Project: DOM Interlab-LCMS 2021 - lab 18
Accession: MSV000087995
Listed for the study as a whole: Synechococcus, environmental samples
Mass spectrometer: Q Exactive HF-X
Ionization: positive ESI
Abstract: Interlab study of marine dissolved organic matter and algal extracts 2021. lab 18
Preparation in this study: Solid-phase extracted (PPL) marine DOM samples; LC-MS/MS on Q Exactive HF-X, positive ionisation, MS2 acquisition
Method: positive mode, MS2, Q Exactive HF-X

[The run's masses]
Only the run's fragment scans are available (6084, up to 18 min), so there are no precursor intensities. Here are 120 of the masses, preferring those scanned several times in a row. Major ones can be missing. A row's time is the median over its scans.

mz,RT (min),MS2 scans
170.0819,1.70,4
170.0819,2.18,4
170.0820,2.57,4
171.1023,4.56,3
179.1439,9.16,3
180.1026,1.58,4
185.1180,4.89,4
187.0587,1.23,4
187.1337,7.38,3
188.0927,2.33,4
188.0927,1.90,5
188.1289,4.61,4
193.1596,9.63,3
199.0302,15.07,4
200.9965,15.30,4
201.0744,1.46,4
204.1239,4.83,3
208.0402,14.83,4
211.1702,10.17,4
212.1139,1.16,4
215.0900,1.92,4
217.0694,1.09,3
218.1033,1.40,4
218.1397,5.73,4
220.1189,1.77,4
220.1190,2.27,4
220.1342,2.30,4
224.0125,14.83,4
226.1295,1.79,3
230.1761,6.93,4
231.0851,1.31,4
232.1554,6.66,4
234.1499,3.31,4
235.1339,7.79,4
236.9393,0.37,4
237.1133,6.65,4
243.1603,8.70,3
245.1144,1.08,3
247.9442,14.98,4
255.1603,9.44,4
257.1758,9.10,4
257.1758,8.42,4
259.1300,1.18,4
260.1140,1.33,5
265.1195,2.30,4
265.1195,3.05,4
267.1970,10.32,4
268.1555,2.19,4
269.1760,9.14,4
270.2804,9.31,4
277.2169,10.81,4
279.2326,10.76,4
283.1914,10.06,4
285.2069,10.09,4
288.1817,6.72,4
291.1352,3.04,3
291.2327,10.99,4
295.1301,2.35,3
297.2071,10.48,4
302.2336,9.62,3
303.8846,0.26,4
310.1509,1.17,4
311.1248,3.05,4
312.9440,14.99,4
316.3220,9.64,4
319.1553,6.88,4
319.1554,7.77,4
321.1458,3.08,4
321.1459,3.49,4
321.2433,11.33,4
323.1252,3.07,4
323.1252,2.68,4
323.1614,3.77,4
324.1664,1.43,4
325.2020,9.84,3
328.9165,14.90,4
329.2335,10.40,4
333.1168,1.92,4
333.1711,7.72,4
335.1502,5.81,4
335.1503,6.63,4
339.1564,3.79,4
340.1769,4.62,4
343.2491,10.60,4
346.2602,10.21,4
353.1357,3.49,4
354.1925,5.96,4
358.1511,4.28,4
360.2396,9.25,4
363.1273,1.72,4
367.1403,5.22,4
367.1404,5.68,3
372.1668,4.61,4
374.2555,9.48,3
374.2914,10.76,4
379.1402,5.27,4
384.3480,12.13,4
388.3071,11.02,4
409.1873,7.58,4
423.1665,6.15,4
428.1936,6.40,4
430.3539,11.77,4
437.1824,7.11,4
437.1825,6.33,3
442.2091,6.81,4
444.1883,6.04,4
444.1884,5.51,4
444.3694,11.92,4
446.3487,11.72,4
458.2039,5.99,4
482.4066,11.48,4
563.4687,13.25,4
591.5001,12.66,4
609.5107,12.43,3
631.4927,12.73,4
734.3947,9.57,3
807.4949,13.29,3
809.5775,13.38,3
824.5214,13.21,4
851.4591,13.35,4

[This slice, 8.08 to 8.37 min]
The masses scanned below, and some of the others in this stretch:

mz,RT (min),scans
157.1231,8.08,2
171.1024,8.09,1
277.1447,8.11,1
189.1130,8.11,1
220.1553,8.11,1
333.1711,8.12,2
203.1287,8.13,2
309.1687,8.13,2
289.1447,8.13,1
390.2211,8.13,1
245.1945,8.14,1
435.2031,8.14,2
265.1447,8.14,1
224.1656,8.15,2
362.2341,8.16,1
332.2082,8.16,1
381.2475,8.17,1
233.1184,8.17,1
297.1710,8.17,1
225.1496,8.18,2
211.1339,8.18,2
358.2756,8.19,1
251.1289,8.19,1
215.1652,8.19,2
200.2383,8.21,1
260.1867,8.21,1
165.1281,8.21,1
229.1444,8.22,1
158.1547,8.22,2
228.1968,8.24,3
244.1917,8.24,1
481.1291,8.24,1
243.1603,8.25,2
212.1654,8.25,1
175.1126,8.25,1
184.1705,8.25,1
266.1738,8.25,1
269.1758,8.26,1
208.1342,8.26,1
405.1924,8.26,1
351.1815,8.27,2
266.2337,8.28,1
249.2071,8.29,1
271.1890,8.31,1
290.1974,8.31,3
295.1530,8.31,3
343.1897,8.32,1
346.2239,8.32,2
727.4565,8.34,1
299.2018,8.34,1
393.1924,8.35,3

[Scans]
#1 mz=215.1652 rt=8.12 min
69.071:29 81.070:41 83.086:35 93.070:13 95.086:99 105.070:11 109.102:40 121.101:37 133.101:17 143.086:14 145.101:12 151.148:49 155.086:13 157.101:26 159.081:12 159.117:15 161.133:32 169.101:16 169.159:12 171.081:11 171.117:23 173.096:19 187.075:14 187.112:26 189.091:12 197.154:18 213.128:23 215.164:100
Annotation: C12H23O3+; most likely C12H22O3 as [M+H]+. No structure assigned.
Peak formulas, by exact mass:
- 69.071 C5H9+
- 81.070 C6H9+
- 83.086 C6H11+
- 93.070 C7H9+
- 95.086 C7H11+
- 105.070 C8H9+
- 109.102 C8H13+
- 121.101 C9H13+
- 133.101 C10H13+
- 145.101 C11H13+
- 151.148 C11H19+ (loss of CH2O2 + H2O)
- 161.133 C12H17+ (loss of 3 H2O)
- 169.159 C11H21O+ (loss of CH2O2)
- 197.154 C12H21O2+ (loss of H2O)
- 215.164 C12H23O3+ precursor

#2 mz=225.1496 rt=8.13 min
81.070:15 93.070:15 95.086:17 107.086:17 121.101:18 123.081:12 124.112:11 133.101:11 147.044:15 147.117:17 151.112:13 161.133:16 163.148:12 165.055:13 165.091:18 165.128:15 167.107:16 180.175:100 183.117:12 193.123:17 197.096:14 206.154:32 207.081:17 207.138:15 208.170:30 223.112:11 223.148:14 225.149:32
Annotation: The ion is C13H21O3+.

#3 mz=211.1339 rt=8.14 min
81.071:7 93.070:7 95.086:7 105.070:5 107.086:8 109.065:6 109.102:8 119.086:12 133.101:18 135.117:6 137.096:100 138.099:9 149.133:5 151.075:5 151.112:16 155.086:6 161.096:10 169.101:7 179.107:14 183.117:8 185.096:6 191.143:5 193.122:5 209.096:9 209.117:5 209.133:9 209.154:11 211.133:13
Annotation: The ion is C12H19O3+.
Peak formulas, by exact mass:
- 81.071 C6H9+
- 93.070 C7H9+
- 95.086 C7H11+
- 105.070 C8H9+
- 107.086 C8H11+
- 109.065 C7H9O+
- 109.102 C8H13+
- 119.086 C9H11+ (loss of C3H8O3)
- 133.101 C10H13+ (loss of C2H6O3)
- 135.117 C10H15+ (loss of C2H4O3)
- 137.096 C9H13O+ (loss of C3H6O2)
- 149.133 C11H17+ (loss of CH2O3)
- 151.075 C9H11O2+ (loss of C3H8O)
- 151.112 C10H15O+ (loss of C2H4O2)
- 161.096 C11H13O+
- 179.107 C11H15O2+ (loss of CH4O)
- 193.122 C12H17O2+ (loss of H2O)
- 211.133 C12H19O3+ precursor

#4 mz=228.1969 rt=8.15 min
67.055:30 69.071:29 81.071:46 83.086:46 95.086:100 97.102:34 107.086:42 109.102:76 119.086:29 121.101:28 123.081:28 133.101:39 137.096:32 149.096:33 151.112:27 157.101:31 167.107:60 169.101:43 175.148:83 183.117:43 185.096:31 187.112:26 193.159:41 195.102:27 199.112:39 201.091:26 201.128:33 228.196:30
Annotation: The ion is C13H26NO2+.
Peak formulas, by exact mass:
- 67.055 C5H7+
- 69.071 C5H9+
- 81.071 C6H9+
- 83.086 C6H11+
- 95.086 C7H11+
- 97.102 C7H13+
- 107.086 C8H11+
- 109.102 C8H13+
- 119.086 C9H11+
- 121.101 C9H13+
- 123.081 C8H11O+
- 133.101 C10H13+
- 151.112 C10H15O+
- 175.148 C13H19+ (loss of 2 H2O + NH3)
- 193.159 C13H21O+ (loss of H2O + NH3)
- 228.196 C13H26NO2+ precursor

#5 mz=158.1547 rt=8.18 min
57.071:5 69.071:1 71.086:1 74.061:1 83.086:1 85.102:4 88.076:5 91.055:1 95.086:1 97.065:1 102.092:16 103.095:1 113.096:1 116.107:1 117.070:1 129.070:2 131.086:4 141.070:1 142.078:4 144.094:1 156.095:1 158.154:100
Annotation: C9H20NO+; most likely C9H19NO as [M+H]+. No structure assigned.
Candidates for C9H19NO [M+H]+, with the chance of each:
- 0.10 Nonanamide, CCCCCCCCC(N)=O
- 0.90 something else
Peak formulas, by exact mass:
- 57.071 C4H9+
- 69.071 C5H9+ (loss of C4H11NO)
- 74.061 C3H8NO+ (loss of C6H12)
- 83.086 C6H11+ (loss of C3H9NO)
- 85.102 C6H13+ (loss of C3H7NO)
- 88.076 C4H10NO+ (loss of C5H10)
- 95.086 C7H11+
- 102.092 C5H12NO+ (loss of C4H8)
- 113.096 C7H13O+ (loss of C2H7N)
- 116.107 C6H14NO+ (loss of C3H6)
- 158.154 C9H20NO+ precursor

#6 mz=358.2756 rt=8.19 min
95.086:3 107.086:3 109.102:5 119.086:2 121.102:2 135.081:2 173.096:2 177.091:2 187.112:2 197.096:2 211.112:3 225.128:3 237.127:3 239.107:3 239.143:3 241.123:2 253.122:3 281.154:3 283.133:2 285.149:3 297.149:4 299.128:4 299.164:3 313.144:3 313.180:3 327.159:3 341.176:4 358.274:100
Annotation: Tentative composition C23H36NO2+.

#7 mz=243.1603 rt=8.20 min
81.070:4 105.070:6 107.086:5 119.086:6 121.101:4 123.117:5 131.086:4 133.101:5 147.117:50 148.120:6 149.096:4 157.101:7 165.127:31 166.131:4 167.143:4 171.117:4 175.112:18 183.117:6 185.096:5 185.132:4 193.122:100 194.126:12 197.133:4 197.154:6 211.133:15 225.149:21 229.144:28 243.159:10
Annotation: The ion is C13H23O4+.
Peak formulas, by exact mass:
- 81.070 C6H9+
- 105.070 C8H9+
- 107.086 C8H11+
- 119.086 C9H11+
- 121.101 C9H13+
- 123.117 C9H15+
- 133.101 C10H13+
- 147.117 C11H15+
- 149.096 C10H13O+
- 157.101 C12H13+
- 165.127 C11H17O+ (loss of C2H6O3)
- 171.117 C13H15+
- 175.112 C12H15O+
- 193.122 C12H17O2+
- 197.154 C12H21O2+ (loss of CH2O2)
- 211.133 C12H19O3+ (loss of CH4O)
- 225.149 C13H21O3+ (loss of H2O)
- 229.144 C12H21O4+ (loss of CH2)
- 243.159 C13H23O4+ precursor

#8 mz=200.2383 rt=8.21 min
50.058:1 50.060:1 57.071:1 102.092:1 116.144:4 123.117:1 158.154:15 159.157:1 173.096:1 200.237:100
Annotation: The ion is C13H30N+.

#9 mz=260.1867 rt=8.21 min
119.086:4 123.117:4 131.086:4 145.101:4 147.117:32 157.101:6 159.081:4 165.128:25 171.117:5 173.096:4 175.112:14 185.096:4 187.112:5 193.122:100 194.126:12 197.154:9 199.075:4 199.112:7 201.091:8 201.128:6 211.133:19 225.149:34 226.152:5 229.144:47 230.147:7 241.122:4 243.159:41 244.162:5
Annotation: The ion is C13H26NO4+.
Peak formulas, by exact mass:
- 119.086 C9H11+
- 147.117 C11H15+
- 157.101 C12H13+
- 165.128 C11H17O+
- 171.117 C13H15+
- 175.112 C12H15O+
- 193.122 C12H17O2+
- 197.154 C12H21O2+ (loss of CH5NO2)
- 211.133 C12H19O3+
- 225.149 C13H21O3+ (loss of H2O + NH3)
- 229.144 C12H21O4+ (loss of CH5N)
- 243.159 C13H23O4+ (loss of NH3)

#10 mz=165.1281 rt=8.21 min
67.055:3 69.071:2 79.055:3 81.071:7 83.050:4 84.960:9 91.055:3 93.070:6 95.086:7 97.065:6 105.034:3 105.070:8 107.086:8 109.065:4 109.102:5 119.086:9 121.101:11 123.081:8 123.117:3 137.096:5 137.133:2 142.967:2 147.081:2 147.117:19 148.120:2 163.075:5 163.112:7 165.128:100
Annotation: The ion is C11H17O+. Likely class: Organooxygen compounds.
Peak formulas, by exact mass:
- 67.055 C5H7+ (loss of C6H10O)
- 69.071 C5H9+ (loss of C6H8O)
- 79.055 C6H7+ (loss of C5H10O)
- 81.071 C6H9+ (loss of C5H8O)
- 83.050 C5H7O+ (loss of C6H10)
- 91.055 C7H7+ (loss of C4H10O)
- 93.070 C7H9+ (loss of C4H8O)
- 95.086 C7H11+ (loss of C4H6O)
- 97.065 C6H9O+ (loss of C5H8)
- 105.070 C8H9+ (loss of C3H8O)
- 107.086 C8H11+ (loss of C3H6O)
- 109.065 C7H9O+ (loss of C4H8)
- 109.102 C8H13+ (loss of C3H4O)
- 119.086 C9H11+ (loss of C2H6O)
- 121.101 C9H13+ (loss of C2H4O)
- 123.081 C8H11O+ (loss of C3H6)
- 123.117 C9H15+ (loss of C2H2O)
- 137.096 C9H13O+ (loss of C2H4)
- 137.133 C10H17+ (loss of CO)
- 147.117 C11H15+ (loss of H2O)
- 165.128 C11H17O+ precursor

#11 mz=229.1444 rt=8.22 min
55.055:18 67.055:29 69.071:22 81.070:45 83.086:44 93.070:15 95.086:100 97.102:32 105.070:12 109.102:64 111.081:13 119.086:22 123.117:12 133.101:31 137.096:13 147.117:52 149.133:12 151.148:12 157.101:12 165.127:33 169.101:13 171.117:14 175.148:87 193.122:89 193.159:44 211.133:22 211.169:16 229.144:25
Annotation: The ion is C12H21O4+.
Peak formulas, by exact mass:
- 55.055 C4H7+
- 67.055 C5H7+
- 69.071 C5H9+
- 81.070 C6H9+
- 83.086 C6H11+
- 93.070 C7H9+
- 95.086 C7H11+
- 97.102 C7H13+
- 105.070 C8H9+
- 109.102 C8H13+
- 111.081 C7H11O+
- 119.086 C9H11+
- 123.117 C9H15+
- 133.101 C10H13+
- 137.096 C9H13O+ (loss of C3H8O3)
- 147.117 C11H15+
- 149.133 C11H17+ (loss of CH4O4)
- 151.148 C11H19+ (loss of CH2O4)
- 157.101 C12H13+
- 165.127 C11H17O+ (loss of CH2O2 + H2O)
- 193.122 C12H17O2+ (loss of 2 H2O)
- 211.133 C12H19O3+ (loss of H2O)
- 229.144 C12H21O4+ precursor

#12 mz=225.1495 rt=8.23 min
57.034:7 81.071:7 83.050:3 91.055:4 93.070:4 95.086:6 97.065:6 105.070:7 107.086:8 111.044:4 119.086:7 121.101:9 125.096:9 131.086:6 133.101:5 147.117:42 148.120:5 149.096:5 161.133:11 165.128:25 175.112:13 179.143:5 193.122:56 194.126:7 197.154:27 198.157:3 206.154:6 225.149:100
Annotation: The ion is C13H21O3+.
Peak formulas, by exact mass:
- 57.034 C3H5O+
- 81.071 C6H9+
- 83.050 C5H7O+
- 91.055 C7H7+
- 93.070 C7H9+
- 95.086 C7H11+
- 97.065 C6H9O+
- 105.070 C8H9+
- 107.086 C8H11+
- 111.044 C6H7O2+
- 119.086 C9H11+
- 121.101 C9H13+
- 125.096 C8H13O+
- 131.086 C10H11+
- 133.101 C10H13+ (loss of C3H8O3)
- 147.117 C11H15+ (loss of C2H6O3)
- 149.096 C10H13O+ (loss of C3H8O2)
- 161.133 C12H17+ (loss of CH2O2 + H2O)
- 165.128 C11H17O+ (loss of C2H4O2)
- 175.112 C12H15O+
- 179.143 C12H19O+ (loss of CH2O2)
- 193.122 C12H17O2+ (loss of CH4O)
- 197.154 C12H21O2+ (loss of CO)
- 225.149 C13H21O3+ precursor

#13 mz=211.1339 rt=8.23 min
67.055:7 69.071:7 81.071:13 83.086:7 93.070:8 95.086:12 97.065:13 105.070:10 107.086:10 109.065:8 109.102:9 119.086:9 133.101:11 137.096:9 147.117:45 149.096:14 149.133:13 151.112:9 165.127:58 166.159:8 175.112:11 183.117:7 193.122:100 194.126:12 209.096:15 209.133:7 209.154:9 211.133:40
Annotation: The ion is C12H19O3+.
Peak formulas, by exact mass:
- 67.055 C5H7+
- 69.071 C5H9+
- 81.071 C6H9+
- 83.086 C6H11+
- 93.070 C7H9+
- 95.086 C7H11+
- 97.065 C6H9O+
- 105.070 C8H9+
- 107.086 C8H11+
- 109.065 C7H9O+
- 109.102 C8H13+
- 119.086 C9H11+ (loss of C3H8O3)
- 133.101 C10H13+ (loss of C2H6O3)
- 137.096 C9H13O+ (loss of C3H6O2)
- 147.117 C11H15+ (loss of CH2O2 + H2O)
- 149.096 C10H13O+ (loss of C2H6O2)
- 149.133 C11H17+ (loss of CH2O3)
- 151.112 C10H15O+ (loss of C2H4O2)
- 165.127 C11H17O+ (loss of CH2O2)
- 175.112 C12H15O+ (loss of 2 H2O)
- 193.122 C12H17O2+ (loss of H2O)
- 211.133 C12H19O3+ precursor

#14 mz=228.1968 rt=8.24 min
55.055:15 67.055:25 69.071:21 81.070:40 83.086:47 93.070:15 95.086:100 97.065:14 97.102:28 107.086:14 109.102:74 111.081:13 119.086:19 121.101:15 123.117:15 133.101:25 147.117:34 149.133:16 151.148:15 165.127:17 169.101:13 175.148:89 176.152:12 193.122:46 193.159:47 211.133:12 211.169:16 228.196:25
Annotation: The ion is C13H26NO2+. Likely class: Fatty Acyls.
Peak formulas, by exact mass:
- 55.055 C4H7+
- 67.055 C5H7+
- 69.071 C5H9+
- 81.070 C6H9+
- 83.086 C6H11+
- 93.070 C7H9+
- 95.086 C7H11+
- 97.065 C6H9O+
- 97.102 C7H13+
- 107.086 C8H11+
- 109.102 C8H13+
- 111.081 C7H11O+
- 119.086 C9H11+
- 121.101 C9H13+
- 123.117 C9H15+
- 133.101 C10H13+
- 147.117 C11H15+
- 149.133 C11H17+
- 151.148 C11H19+ (loss of C2H7NO2)
- 165.127 C11H17O+
- 175.148 C13H19+ (loss of 2 H2O + NH3)
- 193.159 C13H21O+ (loss of H2O + NH3)
- 211.169 C13H23O2+ (loss of NH3)
- 228.196 C13H26NO2+ precursor

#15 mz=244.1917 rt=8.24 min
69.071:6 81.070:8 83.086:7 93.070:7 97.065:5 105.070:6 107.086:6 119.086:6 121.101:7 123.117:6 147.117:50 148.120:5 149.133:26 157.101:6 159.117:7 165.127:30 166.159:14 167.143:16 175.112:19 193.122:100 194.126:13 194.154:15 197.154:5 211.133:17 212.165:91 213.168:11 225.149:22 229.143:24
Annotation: The ion is C13H26NO3+.
Peak formulas, by exact mass:
- 69.071 C5H9+
- 81.070 C6H9+
- 83.086 C6H11+
- 93.070 C7H9+
- 97.065 C6H9O+
- 105.070 C8H9+
- 107.086 C8H11+
- 119.086 C9H11+
- 121.101 C9H13+
- 123.117 C9H15+
- 147.117 C11H15+
- 149.133 C11H17+
- 159.117 C12H15+
- 165.127 C11H17O+
- 166.159 C11H20N+ (loss of C2H6O3)
- 167.143 C11H19O+ (loss of C2H7NO2)
- 194.154 C12H20NO+
- 197.154 C12H21O2+ (loss of CH5NO)
- 212.165 C12H22NO2+ (loss of CH4O)

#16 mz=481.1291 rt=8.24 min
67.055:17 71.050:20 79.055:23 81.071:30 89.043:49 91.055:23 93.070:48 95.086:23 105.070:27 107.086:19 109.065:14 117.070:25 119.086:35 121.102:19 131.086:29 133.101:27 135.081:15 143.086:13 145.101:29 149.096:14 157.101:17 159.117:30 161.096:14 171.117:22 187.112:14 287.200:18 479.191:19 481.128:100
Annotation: Fragments with one fitting formula: 171.117 C13H15+, 159.117 C12H15+, 157.101 C12H13+, 145.101 C11H13+, 143.086 C11H11+, 133.101 C10H13+, 131.086 C10H11+, 121.102 C9H13+, 119.086 C9H11+, 117.070 C9H9+, 107.086 C8H11+, 105.070 C8H9+, 95.086 C7H11+, 93.070 C7H9+, 91.055 C7H7+, 81.071 C6H9+, 79.055 C6H7+, 71.050 C4H7O+, 67.055 C5H7+. Commonly read as 91.055 (benzyl or tropylium), though other structures fit. Formula candidates: C21H25N2O9S+ 0.27.

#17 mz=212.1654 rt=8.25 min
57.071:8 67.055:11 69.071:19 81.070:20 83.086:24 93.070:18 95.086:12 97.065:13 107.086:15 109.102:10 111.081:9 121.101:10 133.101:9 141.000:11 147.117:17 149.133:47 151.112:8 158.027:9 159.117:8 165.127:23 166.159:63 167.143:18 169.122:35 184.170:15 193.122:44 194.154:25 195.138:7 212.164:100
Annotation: The ion is C12H22NO2+.
Peak formulas, by exact mass:
- 57.071 C4H9+
- 67.055 C5H7+
- 69.071 C5H9+
- 81.070 C6H9+
- 83.086 C6H11+
- 93.070 C7H9+
- 95.086 C7H11+
- 97.065 C6H9O+
- 107.086 C8H11+
- 109.102 C8H13+
- 111.081 C7H11O+
- 121.101 C9H13+ (loss of C3H9NO2)
- 133.101 C10H13+
- 147.117 C11H15+
- 149.133 C11H17+ (loss of CH5NO2)
- 151.112 C10H15O+ (loss of C2H7NO)
- 159.117 C12H15+ (loss of 2 H2O + NH3)
- 165.127 C11H17O+ (loss of CH5NO)
- 166.159 C11H20N+ (loss of CH2O2)
- 167.143 C11H19O+ (loss of CH3NO)
- 169.122 C10H17O2+ (loss of C2H5N)
- 184.170 C11H22NO+ (loss of CO)
- 194.154 C12H20NO+ (loss of H2O)
- 195.138 C12H19O2+ (loss of NH3)
- 212.164 C12H22NO2+ precursor

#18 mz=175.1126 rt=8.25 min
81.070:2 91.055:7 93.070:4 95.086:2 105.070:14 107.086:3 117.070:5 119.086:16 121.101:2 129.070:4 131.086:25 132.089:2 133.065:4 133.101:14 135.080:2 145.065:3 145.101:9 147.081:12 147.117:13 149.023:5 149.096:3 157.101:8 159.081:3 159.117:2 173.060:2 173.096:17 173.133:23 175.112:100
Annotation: The ion is C12H15O+.
Peak formulas, by exact mass:
- 81.070 C6H9+ (loss of C6H6O)
- 91.055 C7H7+ (loss of C5H8O)
- 93.070 C7H9+ (loss of C5H6O)
- 95.086 C7H11+ (loss of C5H4O)
- 105.070 C8H9+ (loss of C4H6O)
- 107.086 C8H11+ (loss of C4H4O)
- 117.070 C9H9+ (loss of C3H6O)
- 119.086 C9H11+ (loss of C3H4O)
- 121.101 C9H13+ (loss of C3H2O)
- 129.070 C10H9+ (loss of C2H6O)
- 131.086 C10H11+ (loss of C2H4O)
- 133.065 C9H9O+ (loss of C3H6)
- 133.101 C10H13+ (loss of C2H2O)
- 135.080 C9H11O+ (loss of C3H4)
- 145.065 C10H9O+ (loss of C2H6)
- 145.101 C11H13+ (loss of CH2O)
- 147.081 C10H11O+ (loss of C2H4)
- 147.117 C11H15+ (loss of CO)
- 149.096 C10H13O+ (loss of C2H2)
- 157.101 C12H13+ (loss of H2O)
- 159.081 C11H11O+ (loss of CH4)
- 175.112 C12H15O+ precursor

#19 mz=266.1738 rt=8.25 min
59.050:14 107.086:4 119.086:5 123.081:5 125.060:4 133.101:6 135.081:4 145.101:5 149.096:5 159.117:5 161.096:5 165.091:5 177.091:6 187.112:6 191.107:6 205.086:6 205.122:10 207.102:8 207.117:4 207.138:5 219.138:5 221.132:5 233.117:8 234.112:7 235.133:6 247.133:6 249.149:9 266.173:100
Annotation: The ion is C13H25NNaO3+. Another ion of the same compound would help confirm this.
Peak formulas, by exact mass:
- 59.050 C3H7O+
- 107.086 C8H11+
- 119.086 C9H11+
- 123.081 C8H11O+
- 125.060 C7H9O2+
- 133.101 C10H13+
- 135.081 C9H11O+
- 145.101 C11H13+
- 149.096 C10H13O+
- 159.117 C12H15+
- 161.096 C11H13O+
- 165.091 C10H13O2+
- 207.138 C13H19O2+
- 266.173 C13H25NNaO3+ precursor

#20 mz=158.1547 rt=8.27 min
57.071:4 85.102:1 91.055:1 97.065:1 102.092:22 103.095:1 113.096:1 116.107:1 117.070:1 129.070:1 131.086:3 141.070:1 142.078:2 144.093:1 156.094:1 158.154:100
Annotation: The ion is C9H20NO+. This scan alone may not settle the call.
Peak formulas, by exact mass:
- 57.071 C4H9+
- 102.092 C5H12NO+ (loss of C4H8)
- 158.154 C9H20NO+ precursor

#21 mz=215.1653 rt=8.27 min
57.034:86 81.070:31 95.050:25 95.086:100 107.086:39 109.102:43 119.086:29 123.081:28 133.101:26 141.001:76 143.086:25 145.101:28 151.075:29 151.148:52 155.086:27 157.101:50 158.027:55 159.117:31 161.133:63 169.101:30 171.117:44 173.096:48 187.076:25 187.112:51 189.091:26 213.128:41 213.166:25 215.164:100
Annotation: The ion is C12H23O3+.

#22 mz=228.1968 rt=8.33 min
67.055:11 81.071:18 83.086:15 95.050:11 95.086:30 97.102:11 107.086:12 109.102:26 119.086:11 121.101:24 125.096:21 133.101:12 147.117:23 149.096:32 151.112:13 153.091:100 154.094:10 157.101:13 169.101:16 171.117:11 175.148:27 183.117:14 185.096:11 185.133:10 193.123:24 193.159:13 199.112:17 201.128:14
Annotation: C13H26NO2+; most likely C13H22O2 as [M+NH4]+. No structure assigned.
Peak formulas, by exact mass:
- 67.055 C5H7+
- 81.071 C6H9+
- 83.086 C6H11+
- 95.050 C6H7O+
- 95.086 C7H11+
- 97.102 C7H13+
- 107.086 C8H11+
- 109.102 C8H13+
- 119.086 C9H11+
- 121.101 C9H13+
- 125.096 C8H13O+
- 133.101 C10H13+
- 147.117 C11H15+
- 151.112 C10H15O+
- 175.148 C13H19+ (loss of 2 H2O + NH3)
- 193.159 C13H21O+ (loss of H2O + NH3)

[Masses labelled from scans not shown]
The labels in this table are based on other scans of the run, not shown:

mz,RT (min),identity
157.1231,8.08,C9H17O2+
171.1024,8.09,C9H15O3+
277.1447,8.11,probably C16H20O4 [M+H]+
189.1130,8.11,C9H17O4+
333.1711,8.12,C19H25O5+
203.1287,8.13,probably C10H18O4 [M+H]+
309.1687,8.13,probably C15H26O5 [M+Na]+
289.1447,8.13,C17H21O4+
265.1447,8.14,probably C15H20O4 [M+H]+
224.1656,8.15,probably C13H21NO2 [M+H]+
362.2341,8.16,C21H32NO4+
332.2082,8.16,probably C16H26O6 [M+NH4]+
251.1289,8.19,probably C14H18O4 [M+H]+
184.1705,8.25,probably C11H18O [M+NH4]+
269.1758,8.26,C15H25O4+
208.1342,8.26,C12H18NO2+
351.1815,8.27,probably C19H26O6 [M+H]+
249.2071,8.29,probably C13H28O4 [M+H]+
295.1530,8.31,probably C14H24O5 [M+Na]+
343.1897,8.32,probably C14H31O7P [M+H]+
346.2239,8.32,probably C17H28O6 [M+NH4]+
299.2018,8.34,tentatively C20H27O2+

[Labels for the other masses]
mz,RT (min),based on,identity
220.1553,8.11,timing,probably [M+NH4]+ of the molecule that gives 203.1287 (C10H18O4)
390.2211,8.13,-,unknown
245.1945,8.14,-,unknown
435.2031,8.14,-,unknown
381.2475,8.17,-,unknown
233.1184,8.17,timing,probably [M+H-H2O]+ of the molecule that gives 251.1289 (C14H18O4)
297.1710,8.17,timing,probably [M+H-H2O]+ of the molecule that gives 332.2082 (C16H26O6)
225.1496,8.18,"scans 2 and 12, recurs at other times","probably C13H21O3+ (perhaps background, or a peak's tail)"
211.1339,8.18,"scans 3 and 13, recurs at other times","C12H19O3+ (perhaps background, or a peak's tail)"
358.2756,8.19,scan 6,tentatively C23H36NO2+
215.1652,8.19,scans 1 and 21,probably C12H22O3 [M+H]+
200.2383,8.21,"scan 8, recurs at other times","probably C13H30N+ (perhaps background, or a peak's tail)"
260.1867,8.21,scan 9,C13H26NO4+
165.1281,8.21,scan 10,C11H17O+
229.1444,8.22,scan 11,C12H21O4+
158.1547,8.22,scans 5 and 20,probably C9H19NO [M+H]+
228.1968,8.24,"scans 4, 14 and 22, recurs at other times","probably C13H22O2 [M+NH4]+ (perhaps background, or a peak's tail)"
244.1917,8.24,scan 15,C13H26NO3+
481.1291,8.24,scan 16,unknown
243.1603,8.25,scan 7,C13H23O4+
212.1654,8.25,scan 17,C12H22NO2+
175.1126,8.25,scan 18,C12H15O+
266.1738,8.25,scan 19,probably C13H25NNaO3+
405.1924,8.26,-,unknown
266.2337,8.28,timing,probably [M+NH4]+ of the molecule that gives 249.2071 (C13H28O4)
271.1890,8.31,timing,probably [M+Na]+ of the molecule that gives 249.2071 (C13H28O4)
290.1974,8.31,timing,probably [M+NH4]+ of the molecule that gives 295.1530 (C14H24O5)
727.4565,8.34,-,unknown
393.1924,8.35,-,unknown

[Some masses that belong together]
- At 8.13 min, 2 masses probably come from one molecule, C10H18O4: 203.1287 [M+H]+ and 220.1553 [M+NH4]+.
- At 8.16 min, 2 masses probably come from one molecule, C16H26O6: 332.2082 [M+NH4]+ and 297.1710 [M+H-H2O]+.
- At 8.19 min, 2 masses probably come from one molecule, C14H18O4: 251.1289 [M+H]+ and 233.1184 [M+H-H2O]+.
- At 8.29 min, 3 masses probably come from one molecule, C13H28O4: 249.2071 [M+H]+, 271.1890 [M+Na]+ and 266.2337 [M+NH4]+.
- At 8.31 min, 2 masses probably come from one molecule, C14H24O5: 295.1530 [M+Na]+ and 290.1974 [M+NH4]+.